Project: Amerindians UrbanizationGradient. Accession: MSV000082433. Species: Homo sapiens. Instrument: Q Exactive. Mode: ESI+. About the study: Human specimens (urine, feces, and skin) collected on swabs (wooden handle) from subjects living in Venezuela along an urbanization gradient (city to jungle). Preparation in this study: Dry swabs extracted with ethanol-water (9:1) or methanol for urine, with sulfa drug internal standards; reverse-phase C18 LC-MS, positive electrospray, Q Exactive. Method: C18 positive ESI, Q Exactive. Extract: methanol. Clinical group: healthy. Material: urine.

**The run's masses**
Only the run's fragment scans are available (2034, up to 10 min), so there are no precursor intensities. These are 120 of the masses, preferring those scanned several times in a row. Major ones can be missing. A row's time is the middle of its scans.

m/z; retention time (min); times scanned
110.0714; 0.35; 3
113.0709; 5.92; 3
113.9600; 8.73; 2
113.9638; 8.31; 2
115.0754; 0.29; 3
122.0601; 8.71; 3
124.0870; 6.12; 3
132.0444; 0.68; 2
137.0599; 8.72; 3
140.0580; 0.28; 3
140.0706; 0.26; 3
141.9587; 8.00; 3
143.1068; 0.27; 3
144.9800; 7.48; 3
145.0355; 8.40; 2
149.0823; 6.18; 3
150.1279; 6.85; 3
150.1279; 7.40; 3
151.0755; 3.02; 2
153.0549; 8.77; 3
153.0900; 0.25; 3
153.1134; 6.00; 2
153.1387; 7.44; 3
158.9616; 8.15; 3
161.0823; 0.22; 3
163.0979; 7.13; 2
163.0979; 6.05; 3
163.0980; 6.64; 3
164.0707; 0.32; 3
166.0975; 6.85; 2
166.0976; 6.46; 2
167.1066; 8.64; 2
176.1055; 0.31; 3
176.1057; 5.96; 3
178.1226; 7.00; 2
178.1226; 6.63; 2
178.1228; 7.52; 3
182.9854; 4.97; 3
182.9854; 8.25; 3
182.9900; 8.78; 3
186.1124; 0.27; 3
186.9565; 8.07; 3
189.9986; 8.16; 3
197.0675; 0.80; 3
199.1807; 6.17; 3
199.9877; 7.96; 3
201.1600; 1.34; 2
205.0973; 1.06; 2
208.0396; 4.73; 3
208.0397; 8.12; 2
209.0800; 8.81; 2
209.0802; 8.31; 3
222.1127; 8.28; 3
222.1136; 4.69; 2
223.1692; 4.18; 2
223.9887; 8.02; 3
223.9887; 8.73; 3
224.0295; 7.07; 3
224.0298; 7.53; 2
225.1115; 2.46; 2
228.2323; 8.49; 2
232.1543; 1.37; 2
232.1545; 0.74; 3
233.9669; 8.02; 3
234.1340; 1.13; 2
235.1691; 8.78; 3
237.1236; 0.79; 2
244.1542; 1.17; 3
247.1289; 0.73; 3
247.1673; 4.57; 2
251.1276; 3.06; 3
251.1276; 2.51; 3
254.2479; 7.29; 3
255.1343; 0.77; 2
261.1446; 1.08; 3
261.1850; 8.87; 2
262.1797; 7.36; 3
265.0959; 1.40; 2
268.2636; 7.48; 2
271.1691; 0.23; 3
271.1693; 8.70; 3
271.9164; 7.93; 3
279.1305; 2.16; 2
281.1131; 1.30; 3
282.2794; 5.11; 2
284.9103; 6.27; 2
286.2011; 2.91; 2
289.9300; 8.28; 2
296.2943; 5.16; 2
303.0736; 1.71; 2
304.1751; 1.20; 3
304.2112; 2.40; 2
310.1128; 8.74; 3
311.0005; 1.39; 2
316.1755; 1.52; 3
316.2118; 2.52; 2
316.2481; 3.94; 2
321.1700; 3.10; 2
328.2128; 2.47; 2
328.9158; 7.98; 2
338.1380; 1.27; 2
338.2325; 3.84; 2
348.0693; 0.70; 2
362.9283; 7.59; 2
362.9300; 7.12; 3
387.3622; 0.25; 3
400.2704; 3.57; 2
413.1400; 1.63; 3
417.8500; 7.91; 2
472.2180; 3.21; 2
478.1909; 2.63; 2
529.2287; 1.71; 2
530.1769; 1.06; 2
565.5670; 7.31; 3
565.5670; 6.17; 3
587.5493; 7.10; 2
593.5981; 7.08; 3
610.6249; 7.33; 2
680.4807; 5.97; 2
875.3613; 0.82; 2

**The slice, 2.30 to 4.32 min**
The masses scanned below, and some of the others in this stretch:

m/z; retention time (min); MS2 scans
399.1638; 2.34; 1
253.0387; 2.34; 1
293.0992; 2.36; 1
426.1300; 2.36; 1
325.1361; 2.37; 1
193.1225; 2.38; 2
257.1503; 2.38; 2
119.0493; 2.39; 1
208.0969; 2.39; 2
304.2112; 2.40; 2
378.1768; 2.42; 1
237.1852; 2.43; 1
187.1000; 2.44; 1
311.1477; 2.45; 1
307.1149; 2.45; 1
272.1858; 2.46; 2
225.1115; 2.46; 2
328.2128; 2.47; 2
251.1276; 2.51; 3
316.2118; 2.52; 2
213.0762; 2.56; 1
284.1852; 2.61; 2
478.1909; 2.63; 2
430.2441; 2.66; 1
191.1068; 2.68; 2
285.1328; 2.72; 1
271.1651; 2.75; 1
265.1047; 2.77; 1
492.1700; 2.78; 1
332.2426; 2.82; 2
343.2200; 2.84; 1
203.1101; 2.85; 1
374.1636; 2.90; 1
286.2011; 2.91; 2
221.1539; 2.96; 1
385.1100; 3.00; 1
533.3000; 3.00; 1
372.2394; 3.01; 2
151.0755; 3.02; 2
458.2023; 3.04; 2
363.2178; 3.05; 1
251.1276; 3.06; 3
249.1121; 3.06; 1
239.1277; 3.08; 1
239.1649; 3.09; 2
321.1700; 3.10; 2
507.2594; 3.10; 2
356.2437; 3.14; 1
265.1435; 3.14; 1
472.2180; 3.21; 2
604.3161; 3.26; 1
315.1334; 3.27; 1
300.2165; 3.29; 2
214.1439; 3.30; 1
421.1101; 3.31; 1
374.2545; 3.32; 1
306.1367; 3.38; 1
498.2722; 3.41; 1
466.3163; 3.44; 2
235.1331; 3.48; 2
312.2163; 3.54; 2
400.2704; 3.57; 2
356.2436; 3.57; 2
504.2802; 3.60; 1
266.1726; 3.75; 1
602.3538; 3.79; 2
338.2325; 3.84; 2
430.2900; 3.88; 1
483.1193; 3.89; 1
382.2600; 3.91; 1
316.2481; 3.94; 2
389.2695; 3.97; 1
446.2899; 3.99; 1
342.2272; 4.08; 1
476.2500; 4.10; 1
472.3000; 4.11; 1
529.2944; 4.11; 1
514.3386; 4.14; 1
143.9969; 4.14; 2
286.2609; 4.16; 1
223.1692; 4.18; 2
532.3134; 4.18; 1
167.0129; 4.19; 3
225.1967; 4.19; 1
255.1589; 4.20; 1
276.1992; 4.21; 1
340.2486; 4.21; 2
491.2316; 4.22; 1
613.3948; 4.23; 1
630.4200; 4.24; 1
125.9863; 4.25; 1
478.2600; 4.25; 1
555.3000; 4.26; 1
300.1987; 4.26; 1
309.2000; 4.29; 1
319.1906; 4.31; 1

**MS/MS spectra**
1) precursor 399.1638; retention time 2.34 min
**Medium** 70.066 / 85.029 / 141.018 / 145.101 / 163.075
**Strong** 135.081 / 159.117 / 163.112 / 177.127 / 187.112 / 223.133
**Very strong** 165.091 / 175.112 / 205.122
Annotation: Mass differences fit C6H8O6 to 223.133. Fragments with one fitting formula: 163.112 C11H15O+, 159.117 C12H15+, 145.101 C11H13+, 135.081 C9H11O+, 85.029 C4H5O2+, 70.066 C4H8N+. No confident formula. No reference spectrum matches.

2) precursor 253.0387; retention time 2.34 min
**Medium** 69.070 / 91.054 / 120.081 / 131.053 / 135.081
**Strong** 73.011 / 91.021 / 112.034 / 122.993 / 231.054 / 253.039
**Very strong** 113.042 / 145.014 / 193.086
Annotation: Fragments with one fitting formula: 145.014 C5H5O5+, 120.081 C8H10N+, 91.054 C7H7+, 69.070 C5H9+. No confident formula. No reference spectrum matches.

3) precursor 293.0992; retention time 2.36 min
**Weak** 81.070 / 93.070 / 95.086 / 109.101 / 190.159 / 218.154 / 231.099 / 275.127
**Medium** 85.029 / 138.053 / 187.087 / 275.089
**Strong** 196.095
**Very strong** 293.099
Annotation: Mass differences fit H2O to 275.089. Fragments with one fitting formula: 109.101 C8H13+, 95.086 C7H11+, 93.070 C7H9+, 85.029 C4H5O2+, 81.070 C6H9+. Formula candidates: C13H18NaO6+ 0.48. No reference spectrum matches.

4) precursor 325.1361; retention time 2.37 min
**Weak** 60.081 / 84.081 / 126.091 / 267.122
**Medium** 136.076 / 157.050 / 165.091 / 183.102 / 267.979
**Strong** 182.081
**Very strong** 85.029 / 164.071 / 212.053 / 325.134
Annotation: Fragments with one fitting formula: 85.029 C4H5O2+, 84.081 C5H10N+, 60.081 C3H10N+. No confident formula. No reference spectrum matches.

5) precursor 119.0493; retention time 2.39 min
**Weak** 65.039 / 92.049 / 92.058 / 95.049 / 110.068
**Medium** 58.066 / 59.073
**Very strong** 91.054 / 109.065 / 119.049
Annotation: The ion is C8H7O+.

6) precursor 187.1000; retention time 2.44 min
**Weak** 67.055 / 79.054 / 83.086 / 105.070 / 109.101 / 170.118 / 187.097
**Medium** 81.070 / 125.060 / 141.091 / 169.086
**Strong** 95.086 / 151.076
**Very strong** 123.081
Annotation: Fragments with one fitting formula: 109.101 C8H13+, 95.086 C7H11+, 83.086 C6H11+, 81.070 C6H9+, 79.054 C6H7+, 67.055 C5H7+. No confident formula. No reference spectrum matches.

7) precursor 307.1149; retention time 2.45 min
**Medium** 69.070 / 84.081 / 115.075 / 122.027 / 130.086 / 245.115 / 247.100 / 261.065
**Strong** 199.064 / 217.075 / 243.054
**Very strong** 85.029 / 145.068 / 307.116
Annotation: Fragments with one fitting formula: 85.029 C4H5O2+, 84.081 C5H10N+, 69.070 C5H9+. No confident formula. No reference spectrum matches.

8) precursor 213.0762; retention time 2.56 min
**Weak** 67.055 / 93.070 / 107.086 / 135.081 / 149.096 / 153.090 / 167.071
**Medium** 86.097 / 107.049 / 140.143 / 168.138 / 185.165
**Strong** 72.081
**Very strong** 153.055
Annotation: Mass differences fit C2H4O2 to 153.055. Fragments with one fitting formula: 153.055 C8H9O3+, 107.086 C8H11+, 93.070 C7H9+, 67.055 C5H7+. No confident formula. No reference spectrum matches.

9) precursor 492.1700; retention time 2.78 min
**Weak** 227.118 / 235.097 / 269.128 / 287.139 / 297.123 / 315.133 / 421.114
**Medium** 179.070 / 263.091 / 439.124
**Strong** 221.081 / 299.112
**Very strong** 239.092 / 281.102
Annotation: Best ion formula, uncertain: C20H30NO13+. Confidence 0.70.
Peak formulas, by exact mass: 439.124 = C20H23O11+ (loss of 2 H2O + NH3); 421.114 = C20H21O10+; 299.112 = C14H19O7+; 281.102 = C14H17O6+; 263.091 = C14H15O5+; 239.092 = C12H15O5+; 235.097 = C13H15O4+; 221.081 = C12H13O4+; 179.070 = C10H11O3+

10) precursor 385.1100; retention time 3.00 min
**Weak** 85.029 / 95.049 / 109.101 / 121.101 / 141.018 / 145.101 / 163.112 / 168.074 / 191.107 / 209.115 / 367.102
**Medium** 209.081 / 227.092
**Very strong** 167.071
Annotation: Formula candidates: C15H22NaO10+ 0.64. The first would be C15H22O10 as [M+Na]+. If C15H22NaO10+: fragment formulas: 227.092 C11H15O5+, 209.115 C10H18NaO3+, 209.081 C11H13O4+, 191.107 C12H15O2+, 167.071 C9H11O3+, 163.112 C11H15O+, 145.101 C11H13+, 141.018 C6H5O4+, 121.101 C9H13+, 109.101 C8H13+, 85.029 C4H5O2+. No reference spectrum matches.

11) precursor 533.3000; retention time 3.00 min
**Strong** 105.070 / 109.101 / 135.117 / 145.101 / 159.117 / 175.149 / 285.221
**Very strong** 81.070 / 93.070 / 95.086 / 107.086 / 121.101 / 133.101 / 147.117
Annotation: Fragments with one fitting formula: 159.117 C12H15+, 147.117 C11H15+, 145.101 C11H13+, 135.117 C10H15+, 133.101 C10H13+, 121.101 C9H13+, 109.101 C8H13+, 107.086 C8H11+, 105.070 C8H9+, 95.086 C7H11+, 93.070 C7H9+, 81.070 C6H9+. No confident formula. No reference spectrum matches.

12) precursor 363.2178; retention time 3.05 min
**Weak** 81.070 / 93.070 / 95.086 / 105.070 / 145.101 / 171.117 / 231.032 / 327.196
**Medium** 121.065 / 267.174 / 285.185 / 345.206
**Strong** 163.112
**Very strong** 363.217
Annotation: Ion C21H31O5+, likely [M+H]+ of C21H30O5; structure open. Confidence 0.97. Likely class: Steroids and steroid derivatives.
Peak formulas, by exact mass: 363.217 = C21H31O5+ precursor; 345.206 = C21H29O4+ (loss of H2O); 327.196 = C21H27O3+ (loss of 2 H2O); 285.185 = C19H25O2+ (loss of C2H6O3); 267.174 = C19H23O+; 171.117 = C13H15+; 163.112 = C11H15O+; 145.101 = C11H13+; 121.065 = C8H9O+; 105.070 = C8H9+; 95.086 = C7H11+; 93.070 = C7H9+; 81.070 = C6H9+
Possible structures for C21H30O5 [M+H]+ (probability): 0.16 CC12CCC(=O)C=C1CCC1C2C(=O)CC2(C)C1CCC2(O)C(O)CO; 0.03 CC(=O)C1C(O)C(O)C2C3CCC4=CC(=O)CCC4(C)C3C(O)CC12C; 0.03 CC12CCC(=O)C=C1CCC1C2C(=O)CC2(C)C(C(O)CO)CCC12O; 0.78 none of these

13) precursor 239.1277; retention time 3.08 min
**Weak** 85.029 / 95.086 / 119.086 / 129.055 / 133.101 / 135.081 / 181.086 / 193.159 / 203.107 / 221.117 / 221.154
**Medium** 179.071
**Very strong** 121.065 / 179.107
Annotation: Ion C13H19O4+, likely [M+H]+ of C13H18O4; structure open. Confidence 0.81.
Peak formulas, by exact mass: 221.117 = C13H17O3+ (loss of H2O); 203.107 = C13H15O2+ (loss of 2 H2O); 181.086 = C10H13O3+ (loss of C3H6O); 179.107 = C11H15O2+ (loss of C2H4O2); 179.071 = C10H11O3+ (loss of C3H8O); 135.081 = C9H11O+; 133.101 = C10H13+; 129.055 = C6H9O3+; 121.065 = C8H9O+; 119.086 = C9H11+; 95.086 = C7H11+; 85.029 = C4H5O2+

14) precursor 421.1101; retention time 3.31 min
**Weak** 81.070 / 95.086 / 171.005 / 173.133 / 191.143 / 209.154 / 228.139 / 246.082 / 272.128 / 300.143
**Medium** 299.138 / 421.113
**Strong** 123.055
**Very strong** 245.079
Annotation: Best ion formula, uncertain: C18H22NaO10+. Another ion of the same compound would help confirm this. Confidence 0.86.
Peak formulas, by exact mass: 421.113 = C18H22NaO10+ precursor; 245.079 = C12H14NaO4+; 191.143 = C13H19O+; 173.133 = C13H17+; 95.086 = C7H11+; 81.070 = C6H9+

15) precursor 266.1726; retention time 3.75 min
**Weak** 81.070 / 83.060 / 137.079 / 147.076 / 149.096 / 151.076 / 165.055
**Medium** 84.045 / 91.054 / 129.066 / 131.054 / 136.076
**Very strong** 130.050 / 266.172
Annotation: Ion C13H25NNaO3+, likely [M+Na]+ of C13H25NO3; structure open. Another ion of the same compound would help confirm this. Confidence 0.78.
Peak formulas, by exact mass: 266.172 = C13H25NNaO3+ precursor; 149.096 = C10H13O+; 136.076 = C8H10NO+; 130.050 = C5H8NO3+; 91.054 = C7H7+; 84.045 = C4H6NO+

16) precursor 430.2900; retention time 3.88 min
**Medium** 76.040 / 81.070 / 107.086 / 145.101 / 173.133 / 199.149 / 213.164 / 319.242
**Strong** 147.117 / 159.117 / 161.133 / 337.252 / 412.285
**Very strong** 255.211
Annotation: Fragments with one fitting formula: 173.133 C13H17+, 161.133 C12H17+, 159.117 C12H15+, 147.117 C11H15+, 145.101 C11H13+, 107.086 C8H11+, 81.070 C6H9+, 76.040 C2H6NO2+. No confident formula. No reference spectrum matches.

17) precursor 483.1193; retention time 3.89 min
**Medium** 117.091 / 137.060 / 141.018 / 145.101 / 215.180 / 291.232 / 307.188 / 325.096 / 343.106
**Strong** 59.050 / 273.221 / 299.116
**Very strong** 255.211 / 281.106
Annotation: Fragments with one fitting formula: 145.101 C11H13+, 59.050 C3H7O+. No confident formula. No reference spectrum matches.

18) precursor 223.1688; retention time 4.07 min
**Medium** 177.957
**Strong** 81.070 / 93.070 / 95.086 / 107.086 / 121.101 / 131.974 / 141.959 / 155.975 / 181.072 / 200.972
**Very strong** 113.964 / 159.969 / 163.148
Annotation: The ion is C14H23O2+. Confidence 0.98.
Peak formulas, by exact mass: 163.148 = C12H19+ (loss of C2H4O2); 121.101 = C9H13+; 107.086 = C8H11+; 95.086 = C7H11+; 93.070 = C7H9+; 81.070 = C6H9+

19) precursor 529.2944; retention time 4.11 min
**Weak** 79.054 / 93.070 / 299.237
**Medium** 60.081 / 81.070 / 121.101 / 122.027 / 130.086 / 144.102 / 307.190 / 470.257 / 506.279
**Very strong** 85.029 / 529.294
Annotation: Best ion formula, uncertain: C26H45N2O7S+. Another ion of the same compound would help confirm this. Confidence 0.71.
Peak formulas, by exact mass: 529.294 = C26H45N2O7S+ precursor; 470.257 = C24H40NO6S+ (loss of C2H5NO); 307.190 = C18H27O4+; 299.237 = C21H31O+; 144.102 = C7H14NO2+; 130.086 = C6H12NO2+; 122.027 = C3H8NO2S+; 121.101 = C9H13+; 93.070 = C7H9+; 85.029 = C4H5O2+; 81.070 = C6H9+; 79.054 = C6H7+; 60.081 = C3H10N+

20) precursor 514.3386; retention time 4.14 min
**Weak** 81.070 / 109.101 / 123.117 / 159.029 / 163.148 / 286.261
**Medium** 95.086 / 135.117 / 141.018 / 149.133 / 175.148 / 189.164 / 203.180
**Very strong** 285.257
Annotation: [M+NH4]+ of C27H44O8; a weak lead is Pregnanediol glucuronide, CC(O)C1CCC2C3CCC4CC(OC5OC(C(=O)O)C(O)C(O)C5O)CCC4(C)C3CCC12C or something close to it. Confidence 0.58. Likely class: Steroids and steroid derivatives.
Peak formulas, by exact mass: 285.257 = C21H33+; 203.180 = C15H23+; 189.164 = C14H21+; 175.148 = C13H19+; 163.148 = C12H19+; 159.029 = C6H7O5+; 149.133 = C11H17+; 141.018 = C6H5O4+; 135.117 = C10H15+; 123.117 = C9H15+; 109.101 = C8H13+; 95.086 = C7H11+; 81.070 = C6H9+

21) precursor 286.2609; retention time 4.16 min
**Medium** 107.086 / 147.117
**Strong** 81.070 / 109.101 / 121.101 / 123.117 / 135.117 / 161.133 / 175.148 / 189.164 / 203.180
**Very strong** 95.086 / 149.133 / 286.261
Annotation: The ion is C21H33+. The selected precursor is its M+1 isotope peak. Confidence 0.98.

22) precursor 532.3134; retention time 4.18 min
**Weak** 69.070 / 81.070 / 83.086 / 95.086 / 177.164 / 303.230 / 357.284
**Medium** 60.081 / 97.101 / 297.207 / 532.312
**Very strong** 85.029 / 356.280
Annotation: Best ion formula, uncertain: C26H46NO10+. Confidence 0.74.
Peak formulas, by exact mass: 532.312 = C26H46NO10+ precursor; 356.280 = C20H38NO4+; 297.207 = C17H29O4+; 97.101 = C7H13+; 95.086 = C7H11+; 85.029 = C4H5O2+; 83.086 = C6H11+; 81.070 = C6H9+; 69.070 = C5H9+; 60.081 = C3H10N+

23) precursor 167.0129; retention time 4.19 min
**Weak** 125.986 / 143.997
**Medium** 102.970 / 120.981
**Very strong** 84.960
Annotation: Likely inorganic or metal-containing ion. Confidence 0.80.

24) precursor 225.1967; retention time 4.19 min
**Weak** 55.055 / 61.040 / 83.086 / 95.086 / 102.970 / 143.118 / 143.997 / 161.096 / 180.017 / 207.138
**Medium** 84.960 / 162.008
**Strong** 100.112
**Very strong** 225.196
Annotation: [M+H]+ of C13H24N2O, probably Dicyclohexylurea, O=C(NC1CCCCC1)NC1CCCCC1. Confidence 0.90. Likely class: Organic carbonic acids and derivatives.
Peak formulas, by exact mass: 225.196 = C13H25N2O+ precursor; 143.118 = C7H15N2O+ (*NC(=O)NC1CCCCC1); 100.112 = C6H14N+ (*NC1CCCCC1); 95.086 = C7H11+; 83.086 = C6H11+ (*C1CCCCC1); 55.055 = C4H7+
Possible structures for C13H24N2O [M+H]+ (probability): 0.90 Dicyclohexylurea, O=C(NC1CCCCC1)NC1CCCCC1; 0.10 none of these

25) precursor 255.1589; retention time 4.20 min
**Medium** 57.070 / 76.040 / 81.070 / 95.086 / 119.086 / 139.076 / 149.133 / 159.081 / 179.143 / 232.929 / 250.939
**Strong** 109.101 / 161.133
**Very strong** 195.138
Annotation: Best ion formula, uncertain: C14H23O4+. Confidence 0.87.
Peak formulas, by exact mass: 195.138 = C12H19O2+ (loss of C2H4O2); 179.143 = C12H19O+ (loss of C2H4O3); 161.133 = C12H17+ (loss of C2H6O4); 159.081 = C11H11O+; 149.133 = C11H17+; 139.076 = C8H11O2+; 119.086 = C9H11+; 109.101 = C8H13+; 95.086 = C7H11+; 81.070 = C6H9+; 57.070 = C4H9+
Possible structures for C14H22O4 [M+H]+ (probability): 0.10 CC(=O)OCC1C(C)C=CC(C)C1COC(C)=O; 0.90 none of these

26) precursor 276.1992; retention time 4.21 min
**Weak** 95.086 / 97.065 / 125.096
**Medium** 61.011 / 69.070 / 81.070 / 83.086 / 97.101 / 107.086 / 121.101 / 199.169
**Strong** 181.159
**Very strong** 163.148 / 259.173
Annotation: Mass differences fit NH3 to 259.173. Formula candidates: C14H30NO2S+ 0.88. The first would be C14H29NO2S as [M+H]+. If C14H30NO2S+: peaks explained: 259.173 C14H27O2S+, 199.169 C12H23O2+, 181.159 C12H21O+, 163.148 C12H19+, 125.096 C8H13O+, 121.101 C9H13+, 107.086 C8H11+, 97.101 C7H13+, 97.065 C6H9O+, 95.086 C7H11+, 83.086 C6H11+, 81.070 C6H9+, 69.070 C5H9+, 61.011 C2H5S+. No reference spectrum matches.

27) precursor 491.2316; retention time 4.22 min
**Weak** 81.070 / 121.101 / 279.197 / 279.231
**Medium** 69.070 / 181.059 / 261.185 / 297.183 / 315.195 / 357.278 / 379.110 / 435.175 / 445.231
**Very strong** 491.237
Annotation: Fragments with one fitting formula: 121.101 C9H13+, 81.070 C6H9+, 69.070 C5H9+. No confident formula. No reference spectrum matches.

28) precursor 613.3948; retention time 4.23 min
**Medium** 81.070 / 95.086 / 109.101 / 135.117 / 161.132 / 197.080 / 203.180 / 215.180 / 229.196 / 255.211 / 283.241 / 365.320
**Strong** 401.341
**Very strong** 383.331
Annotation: Best ion formula, uncertain: C33H57O10+. Confidence 0.86. Likely class: Steroids and steroid derivatives.
Peak formulas, by exact mass: 401.341 = C27H45O2+; 383.331 = C27H43O+; 283.241 = C21H31+; 255.211 = C19H27+; 229.196 = C17H25+; 215.180 = C16H23+; 203.180 = C15H23+; 197.080 = C10H13O4+; 161.132 = C12H17+; 135.117 = C10H15+; 109.101 = C8H13+; 95.086 = C7H11+; 81.070 = C6H9+

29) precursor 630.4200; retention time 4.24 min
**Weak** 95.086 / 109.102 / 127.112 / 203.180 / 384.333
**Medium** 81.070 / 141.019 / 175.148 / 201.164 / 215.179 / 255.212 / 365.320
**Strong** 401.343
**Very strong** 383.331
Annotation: Ion C33H60NO10+, likely [M+NH4]+ of C33H56O10; structure open. Confidence 0.94.
Peak formulas, by exact mass: 401.343 = C27H45O2+; 255.212 = C19H27+; 215.179 = C16H23+; 203.180 = C15H23+; 201.164 = C15H21+; 175.148 = C13H19+; 141.019 = C6H5O4+; 127.112 = C8H15O+; 109.102 = C8H13+; 95.086 = C7H11+; 81.070 = C6H9+

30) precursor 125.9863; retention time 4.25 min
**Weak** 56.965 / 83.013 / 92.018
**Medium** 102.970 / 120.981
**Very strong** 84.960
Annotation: Reads as calcium adduct ion (CaC3H4NO2+). Confidence 0.65.

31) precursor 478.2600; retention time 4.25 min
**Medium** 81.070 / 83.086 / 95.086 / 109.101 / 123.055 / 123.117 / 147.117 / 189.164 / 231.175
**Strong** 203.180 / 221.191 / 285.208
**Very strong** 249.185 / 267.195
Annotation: Formula candidates: C29H36NO5+ 0.65; C26H40NO5S+ 0.14. The first would be C29H35NO5 as [M+H]+. If C29H36NO5+: peaks explained: 285.208 C16H29O4+, 267.195 C16H27O3+, 249.185 C16H25O2+, 231.175 C16H23O+, 221.191 C15H25O+, 203.180 C15H23+, 189.164 C14H21+, 147.117 C11H15+, 123.117 C9H15+, 109.101 C8H13+, 95.086 C7H11+, 83.086 C6H11+, 81.070 C6H9+. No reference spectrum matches.

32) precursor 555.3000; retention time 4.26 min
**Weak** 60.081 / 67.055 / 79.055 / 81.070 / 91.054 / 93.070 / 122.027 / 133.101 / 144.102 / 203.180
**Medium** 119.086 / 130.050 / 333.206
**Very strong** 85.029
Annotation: Fragments with one fitting formula: 144.102 C7H14NO2+, 133.101 C10H13+, 130.050 C5H8NO3+, 119.086 C9H11+, 93.070 C7H9+, 91.054 C7H7+, 85.029 C4H5O2+, 81.070 C6H9+, 79.055 C6H7+, 67.055 C5H7+, 60.081 C3H10N+. No confident formula. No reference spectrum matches.

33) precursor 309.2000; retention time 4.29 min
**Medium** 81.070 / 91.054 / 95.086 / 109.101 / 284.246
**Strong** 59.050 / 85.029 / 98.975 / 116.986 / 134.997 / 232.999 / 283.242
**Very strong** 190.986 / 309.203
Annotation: Fragments with one fitting formula: 109.101 C8H13+, 95.086 C7H11+, 91.054 C7H7+, 85.029 C4H5O2+, 81.070 C6H9+, 59.050 C3H7O+. No confident formula. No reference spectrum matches.

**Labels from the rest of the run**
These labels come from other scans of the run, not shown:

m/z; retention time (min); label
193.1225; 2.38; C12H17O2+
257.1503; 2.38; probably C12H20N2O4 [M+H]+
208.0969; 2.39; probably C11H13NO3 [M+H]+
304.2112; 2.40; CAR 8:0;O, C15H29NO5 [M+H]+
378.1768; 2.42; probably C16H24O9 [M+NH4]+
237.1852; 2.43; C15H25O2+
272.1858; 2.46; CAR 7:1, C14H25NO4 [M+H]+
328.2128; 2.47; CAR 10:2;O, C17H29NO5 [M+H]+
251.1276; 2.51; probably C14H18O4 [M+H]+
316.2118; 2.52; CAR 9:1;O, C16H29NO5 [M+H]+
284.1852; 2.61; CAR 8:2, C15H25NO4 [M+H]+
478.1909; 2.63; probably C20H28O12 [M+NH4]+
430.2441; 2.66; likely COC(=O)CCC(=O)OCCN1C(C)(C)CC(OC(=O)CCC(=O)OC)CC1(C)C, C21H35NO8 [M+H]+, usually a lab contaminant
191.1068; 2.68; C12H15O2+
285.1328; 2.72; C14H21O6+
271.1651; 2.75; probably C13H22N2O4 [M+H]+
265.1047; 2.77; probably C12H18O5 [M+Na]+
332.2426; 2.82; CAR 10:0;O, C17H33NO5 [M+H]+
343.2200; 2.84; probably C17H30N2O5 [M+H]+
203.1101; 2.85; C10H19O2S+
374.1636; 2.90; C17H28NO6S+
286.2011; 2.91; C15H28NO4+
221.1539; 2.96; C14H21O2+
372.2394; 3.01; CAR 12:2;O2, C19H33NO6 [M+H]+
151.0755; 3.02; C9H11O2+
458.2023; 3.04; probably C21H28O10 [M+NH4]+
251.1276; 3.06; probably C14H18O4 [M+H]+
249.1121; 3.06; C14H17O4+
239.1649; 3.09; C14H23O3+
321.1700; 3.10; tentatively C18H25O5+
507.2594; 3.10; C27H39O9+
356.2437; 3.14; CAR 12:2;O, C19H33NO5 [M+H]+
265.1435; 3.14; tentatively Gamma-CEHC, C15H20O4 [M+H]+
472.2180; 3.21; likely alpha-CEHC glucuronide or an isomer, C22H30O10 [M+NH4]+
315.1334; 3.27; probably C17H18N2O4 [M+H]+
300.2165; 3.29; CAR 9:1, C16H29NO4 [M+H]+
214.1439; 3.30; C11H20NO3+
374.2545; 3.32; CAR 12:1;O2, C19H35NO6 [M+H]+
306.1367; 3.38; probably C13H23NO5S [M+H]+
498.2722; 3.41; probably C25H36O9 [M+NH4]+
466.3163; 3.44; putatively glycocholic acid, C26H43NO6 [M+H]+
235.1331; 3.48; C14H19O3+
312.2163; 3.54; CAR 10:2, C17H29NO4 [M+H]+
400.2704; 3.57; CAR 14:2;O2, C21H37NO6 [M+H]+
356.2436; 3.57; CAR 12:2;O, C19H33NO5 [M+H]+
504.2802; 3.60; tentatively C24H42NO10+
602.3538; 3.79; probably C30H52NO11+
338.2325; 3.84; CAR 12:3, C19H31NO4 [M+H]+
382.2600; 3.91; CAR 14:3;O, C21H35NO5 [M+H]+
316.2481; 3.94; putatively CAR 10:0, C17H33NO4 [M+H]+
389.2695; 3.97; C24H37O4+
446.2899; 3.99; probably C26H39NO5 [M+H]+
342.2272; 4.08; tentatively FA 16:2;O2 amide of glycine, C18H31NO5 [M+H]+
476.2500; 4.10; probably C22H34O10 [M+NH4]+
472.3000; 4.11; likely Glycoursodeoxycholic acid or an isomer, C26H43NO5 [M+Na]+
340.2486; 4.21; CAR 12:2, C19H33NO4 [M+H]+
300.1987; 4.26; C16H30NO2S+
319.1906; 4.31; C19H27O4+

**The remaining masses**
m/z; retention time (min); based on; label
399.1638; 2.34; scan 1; no label
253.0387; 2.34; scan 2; no label
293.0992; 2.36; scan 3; no label
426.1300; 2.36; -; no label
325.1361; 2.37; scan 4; no label
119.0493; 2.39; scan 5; probably C8H7O+
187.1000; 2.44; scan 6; no label
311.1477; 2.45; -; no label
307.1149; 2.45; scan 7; no label
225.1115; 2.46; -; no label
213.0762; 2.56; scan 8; no label
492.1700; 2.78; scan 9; tentatively C20H30NO13+
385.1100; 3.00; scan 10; no label
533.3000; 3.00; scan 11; no label
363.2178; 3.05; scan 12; probably C21H30O5 [M+H]+
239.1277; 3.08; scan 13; probably C13H18O4 [M+H]+
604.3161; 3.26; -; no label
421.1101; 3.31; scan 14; tentatively C18H22NaO10+
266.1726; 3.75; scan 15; probably C13H25NO3 [M+Na]+
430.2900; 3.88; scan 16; no label
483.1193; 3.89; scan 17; no label
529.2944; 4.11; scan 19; tentatively C26H45N2O7S+
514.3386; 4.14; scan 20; tentatively Pregnanediol glucuronide or an isomer, C27H44O8 [M+NH4]+
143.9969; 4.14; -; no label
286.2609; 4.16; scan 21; perhaps an isotope peak of C21H33+
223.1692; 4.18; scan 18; C14H23O2+
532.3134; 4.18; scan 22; tentatively C26H46NO10+
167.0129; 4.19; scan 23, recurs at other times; probably an inorganic or metal-containing ion (perhaps background, or a peak's tail)
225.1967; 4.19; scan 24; likely Dicyclohexylurea, C13H24N2O [M+H]+, usually a lab contaminant
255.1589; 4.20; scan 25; tentatively C14H23O4+
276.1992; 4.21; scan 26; no label
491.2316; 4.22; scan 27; no label
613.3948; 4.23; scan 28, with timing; probably [M+H]+ of the molecule that gives 630.4200 (C33H56O10)
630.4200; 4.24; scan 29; probably C33H56O10 [M+NH4]+
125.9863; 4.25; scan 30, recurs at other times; probably a calcium adduct ion (perhaps background, or a peak's tail)
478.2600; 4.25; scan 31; no label
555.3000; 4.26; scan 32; no label
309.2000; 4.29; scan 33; no label

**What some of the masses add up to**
- At 4.24 min, 2 masses probably come from one molecule, C33H56O10: 630.4200 [M+NH4]+ and 613.3948 [M+H]+.